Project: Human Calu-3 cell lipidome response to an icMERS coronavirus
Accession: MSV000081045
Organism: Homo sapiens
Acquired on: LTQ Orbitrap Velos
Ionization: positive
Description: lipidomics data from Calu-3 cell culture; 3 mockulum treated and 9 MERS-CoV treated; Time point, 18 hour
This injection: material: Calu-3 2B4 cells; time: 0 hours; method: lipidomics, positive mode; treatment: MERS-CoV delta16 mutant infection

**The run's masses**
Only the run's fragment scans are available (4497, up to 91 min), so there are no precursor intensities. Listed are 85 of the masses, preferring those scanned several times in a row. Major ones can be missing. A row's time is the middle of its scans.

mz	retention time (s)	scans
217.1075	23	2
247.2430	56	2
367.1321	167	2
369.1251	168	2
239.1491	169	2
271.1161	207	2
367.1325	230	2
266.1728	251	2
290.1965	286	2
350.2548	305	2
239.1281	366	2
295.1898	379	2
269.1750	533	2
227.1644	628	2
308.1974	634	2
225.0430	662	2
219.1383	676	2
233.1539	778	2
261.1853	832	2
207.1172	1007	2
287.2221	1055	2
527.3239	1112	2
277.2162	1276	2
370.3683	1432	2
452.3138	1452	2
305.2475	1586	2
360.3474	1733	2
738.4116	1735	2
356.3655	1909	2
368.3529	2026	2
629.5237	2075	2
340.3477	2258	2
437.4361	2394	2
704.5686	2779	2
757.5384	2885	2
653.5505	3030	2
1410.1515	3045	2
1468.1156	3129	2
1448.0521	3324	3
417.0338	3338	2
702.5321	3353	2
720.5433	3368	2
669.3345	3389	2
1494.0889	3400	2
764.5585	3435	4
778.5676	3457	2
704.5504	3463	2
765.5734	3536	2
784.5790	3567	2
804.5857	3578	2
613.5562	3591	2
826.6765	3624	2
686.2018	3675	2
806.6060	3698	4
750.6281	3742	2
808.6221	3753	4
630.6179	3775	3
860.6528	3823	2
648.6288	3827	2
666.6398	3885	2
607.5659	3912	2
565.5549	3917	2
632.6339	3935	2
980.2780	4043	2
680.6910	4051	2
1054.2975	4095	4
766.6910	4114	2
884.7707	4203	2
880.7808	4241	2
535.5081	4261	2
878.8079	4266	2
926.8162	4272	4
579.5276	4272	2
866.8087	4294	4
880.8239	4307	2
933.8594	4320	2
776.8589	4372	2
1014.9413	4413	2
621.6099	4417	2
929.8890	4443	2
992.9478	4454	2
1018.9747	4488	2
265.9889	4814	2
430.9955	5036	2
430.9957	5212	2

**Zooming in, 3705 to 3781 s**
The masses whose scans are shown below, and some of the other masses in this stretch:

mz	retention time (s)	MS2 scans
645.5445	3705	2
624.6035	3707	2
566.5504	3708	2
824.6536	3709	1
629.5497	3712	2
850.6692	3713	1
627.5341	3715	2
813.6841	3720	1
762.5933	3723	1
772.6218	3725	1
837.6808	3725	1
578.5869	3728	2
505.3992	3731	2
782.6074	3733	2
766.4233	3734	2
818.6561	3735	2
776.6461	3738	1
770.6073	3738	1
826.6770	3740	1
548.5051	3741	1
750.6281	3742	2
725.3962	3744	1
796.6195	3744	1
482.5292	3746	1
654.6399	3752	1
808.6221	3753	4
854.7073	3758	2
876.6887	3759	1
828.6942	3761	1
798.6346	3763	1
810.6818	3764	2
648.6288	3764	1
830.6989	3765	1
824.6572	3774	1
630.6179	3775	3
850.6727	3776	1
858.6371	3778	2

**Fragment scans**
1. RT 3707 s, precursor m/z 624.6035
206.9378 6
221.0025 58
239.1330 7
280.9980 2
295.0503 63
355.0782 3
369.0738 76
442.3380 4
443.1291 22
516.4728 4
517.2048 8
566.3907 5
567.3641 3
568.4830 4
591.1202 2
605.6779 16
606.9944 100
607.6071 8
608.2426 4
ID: Likely siloxane background ion. A better scan would help confirm this. (p = 0.93)

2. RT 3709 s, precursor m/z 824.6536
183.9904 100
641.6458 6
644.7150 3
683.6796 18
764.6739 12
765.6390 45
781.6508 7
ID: Ion formula probably C48H91NO7P+. A better scan would help confirm this.

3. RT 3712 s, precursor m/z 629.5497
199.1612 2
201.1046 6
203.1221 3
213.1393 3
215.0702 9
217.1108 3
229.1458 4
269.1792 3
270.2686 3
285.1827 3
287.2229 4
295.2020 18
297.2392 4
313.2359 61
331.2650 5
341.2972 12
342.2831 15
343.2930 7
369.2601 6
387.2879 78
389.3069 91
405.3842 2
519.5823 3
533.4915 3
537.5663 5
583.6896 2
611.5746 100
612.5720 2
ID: Ion formula C41H73O4+; adduct and structure open. A better scan would help confirm this.

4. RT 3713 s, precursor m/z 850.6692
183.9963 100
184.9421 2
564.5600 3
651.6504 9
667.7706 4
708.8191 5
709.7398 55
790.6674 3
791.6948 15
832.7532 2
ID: Ion formula probably C50H93NO7P+.

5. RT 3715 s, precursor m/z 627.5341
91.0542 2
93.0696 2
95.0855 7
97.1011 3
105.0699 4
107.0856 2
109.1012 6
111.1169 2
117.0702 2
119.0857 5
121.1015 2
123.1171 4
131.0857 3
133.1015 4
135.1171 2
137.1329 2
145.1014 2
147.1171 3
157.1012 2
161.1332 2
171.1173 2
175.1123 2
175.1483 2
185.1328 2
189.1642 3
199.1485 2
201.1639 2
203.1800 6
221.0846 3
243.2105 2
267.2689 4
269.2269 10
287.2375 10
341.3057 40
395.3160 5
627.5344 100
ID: Ion formula probably C41H71O4+. (p = 0.74). Class: Glycerolipids.
Peak assignments:
91.0542 C7H7+
93.0696 C7H9+
95.0855 C7H11+
97.1011 C7H13+
105.0699 C8H9+
109.1012 C8H13+
111.1169 C8H15+
117.0702 C9H9+
119.0857 C9H11+
121.1015 C9H13+
123.1171 C9H15+
131.0857 C10H11+
133.1015 C10H13+
135.1171 C10H15+
137.1329 C10H17+
145.1014 C11H13+
147.1171 C11H15+
157.1012 C12H13+
161.1332 C12H17+
171.1173 C13H15+
175.1483 C13H19+
185.1328 C14H17+
189.1642 C14H21+
201.1639 C15H21+
203.1800 C15H23+
243.2105 C18H27+
267.2689 C18H35O+
269.2269 C20H29+
287.2375 C20H31O+
341.3057 C21H41O3+
395.3160 C24H43O4+
627.5344 precursor

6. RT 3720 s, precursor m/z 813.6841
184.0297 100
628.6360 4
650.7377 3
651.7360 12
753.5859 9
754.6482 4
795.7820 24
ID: Ion formula probably C47H94N2O6P+. A better scan would help confirm this.

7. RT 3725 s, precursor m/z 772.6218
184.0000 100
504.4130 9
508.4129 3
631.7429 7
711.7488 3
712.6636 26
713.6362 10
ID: Tentatively the lipid PC O-36:2 (C44H86NO7P, [M+H]+). This ion alone may not settle the call. (p = 0.56).
Peak assignments:
184.0000 C3H7NO6P+

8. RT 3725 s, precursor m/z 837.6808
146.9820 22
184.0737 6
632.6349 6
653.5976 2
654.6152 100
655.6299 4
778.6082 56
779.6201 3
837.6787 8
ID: Probably SM 42:1;O2, C47H95N2O6P, as [M+Na]+. (p = 0.82).
Peak assignments:
146.9820 C2H5NaO4P+
654.6152 C42H81NNaO2+
778.6082 C44H86NNaO6P+ (C3H9N lost)
837.6787 precursor

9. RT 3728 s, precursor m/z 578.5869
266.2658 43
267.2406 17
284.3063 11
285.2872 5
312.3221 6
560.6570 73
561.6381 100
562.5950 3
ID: Ion formula C38H76NO2+; adduct and structure open. A better scan would help confirm this. Much of the strong signal is not assigned to this ion.

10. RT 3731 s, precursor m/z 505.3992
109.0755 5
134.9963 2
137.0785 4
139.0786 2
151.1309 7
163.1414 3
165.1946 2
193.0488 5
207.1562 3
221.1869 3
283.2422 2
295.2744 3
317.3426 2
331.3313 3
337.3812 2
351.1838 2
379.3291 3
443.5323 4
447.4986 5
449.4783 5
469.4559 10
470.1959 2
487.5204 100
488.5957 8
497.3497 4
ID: Ion formula probably C30H53N2O4+. A better scan would help confirm this.

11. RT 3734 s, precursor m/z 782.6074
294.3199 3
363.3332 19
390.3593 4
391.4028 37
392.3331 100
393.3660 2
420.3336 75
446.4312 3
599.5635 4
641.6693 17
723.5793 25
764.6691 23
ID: Ion formula probably C45H85NO7P+.

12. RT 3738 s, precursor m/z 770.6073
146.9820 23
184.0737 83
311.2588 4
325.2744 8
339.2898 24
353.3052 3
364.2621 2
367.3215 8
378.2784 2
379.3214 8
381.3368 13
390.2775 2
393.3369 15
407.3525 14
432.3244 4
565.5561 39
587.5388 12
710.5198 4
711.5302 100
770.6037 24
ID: Ion formula probably C42H86NNaO7P+. (p = 0.81). Class: Glycerophospholipids.
Peak assignments:
146.9820 C2H5NaO4P+
325.2744 C20H37O3+
339.2898 C21H39O3+
367.3215 C23H43O3+
379.3214 C24H43O3+
381.3368 C24H45O3+
393.3369 C25H45O3+
407.3525 C26H47O3+
432.3244 C23H47NO4P+
565.5561 C37H73O3+
711.5302 C39H77NaO7P+ (C3H9N lost)
770.6037 precursor

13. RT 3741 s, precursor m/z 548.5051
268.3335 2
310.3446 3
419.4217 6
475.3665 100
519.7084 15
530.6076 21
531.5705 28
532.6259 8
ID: Ion formula probably C35H66NO3+. A better scan would help confirm this. Much of the strong signal is not assigned to this ion.

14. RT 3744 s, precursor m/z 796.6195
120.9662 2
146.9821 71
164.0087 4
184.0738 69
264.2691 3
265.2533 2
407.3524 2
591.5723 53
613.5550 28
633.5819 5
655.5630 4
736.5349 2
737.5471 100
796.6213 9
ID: Ion formula probably C44H88NNaO7P+. (p = 0.80). Class: Glycerophospholipids.
Peak assignments:
146.9821 C2H5NaO4P+
591.5723 C39H75O3+
737.5471 C41H79NaO7P+ (C3H9N lost)
796.6213 precursor

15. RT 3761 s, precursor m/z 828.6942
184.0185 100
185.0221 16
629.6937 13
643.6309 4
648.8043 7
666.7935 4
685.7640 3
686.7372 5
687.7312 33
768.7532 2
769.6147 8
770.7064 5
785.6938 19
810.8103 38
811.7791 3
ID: Ion formula probably C48H94NO9+. A better scan would help confirm this. Much of the strong signal is not assigned to this ion.

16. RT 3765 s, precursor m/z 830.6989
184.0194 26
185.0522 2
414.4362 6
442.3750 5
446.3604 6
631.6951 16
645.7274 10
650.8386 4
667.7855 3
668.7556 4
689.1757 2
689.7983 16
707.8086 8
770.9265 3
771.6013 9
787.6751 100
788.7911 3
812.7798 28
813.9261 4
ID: Ion formula C48H97NO7P+; adduct and structure open. A better scan would help confirm this.

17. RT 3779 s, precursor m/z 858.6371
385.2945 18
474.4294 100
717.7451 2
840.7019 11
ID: Ion formula C51H89NO7P+; adduct and structure open. (p = 0.96). Class: Glycerophospholipids. A better scan would help confirm this.
Peak assignments:
474.4294 C31H56NO2+

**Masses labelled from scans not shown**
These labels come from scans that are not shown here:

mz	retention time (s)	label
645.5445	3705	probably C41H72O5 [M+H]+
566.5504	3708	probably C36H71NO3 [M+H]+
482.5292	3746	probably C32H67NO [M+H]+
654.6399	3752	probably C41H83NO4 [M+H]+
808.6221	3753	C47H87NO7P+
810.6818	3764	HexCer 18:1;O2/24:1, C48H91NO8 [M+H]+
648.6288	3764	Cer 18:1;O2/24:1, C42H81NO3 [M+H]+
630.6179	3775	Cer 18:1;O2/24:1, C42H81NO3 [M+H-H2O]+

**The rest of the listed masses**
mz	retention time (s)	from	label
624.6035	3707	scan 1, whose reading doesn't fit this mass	unknown
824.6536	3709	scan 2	tentatively C48H91NO7P+
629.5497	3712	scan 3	probably C41H73O4+
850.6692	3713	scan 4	tentatively C50H93NO7P+
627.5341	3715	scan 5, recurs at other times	tentatively C41H71O4+ (perhaps background, or a peak's tail)
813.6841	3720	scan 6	tentatively C47H94N2O6P+
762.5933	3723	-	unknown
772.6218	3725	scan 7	tentatively PC O-36:2, C44H86NO7P [M+H]+
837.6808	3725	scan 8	likely SM 42:1;O2, C47H95N2O6P [M+Na]+
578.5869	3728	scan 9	probably C38H76NO2+ (the spectrum may be mixed)
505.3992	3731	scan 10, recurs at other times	tentatively C30H53N2O4+ (perhaps background, or a peak's tail)
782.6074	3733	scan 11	tentatively C45H85NO7P+
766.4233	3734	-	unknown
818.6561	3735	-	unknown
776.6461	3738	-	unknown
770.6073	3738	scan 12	tentatively C42H86NNaO7P+
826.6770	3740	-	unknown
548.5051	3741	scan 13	tentatively C35H66NO3+ (the spectrum may be mixed)
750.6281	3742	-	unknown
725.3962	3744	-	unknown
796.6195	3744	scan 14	tentatively C44H88NNaO7P+
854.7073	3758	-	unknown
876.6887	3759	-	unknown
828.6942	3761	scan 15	tentatively C48H94NO9+ (the spectrum may be mixed)
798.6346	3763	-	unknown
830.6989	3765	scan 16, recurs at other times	probably C48H97NO7P+ (perhaps background, or a peak's tail)
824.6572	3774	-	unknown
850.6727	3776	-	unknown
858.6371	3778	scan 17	probably C51H89NO7P+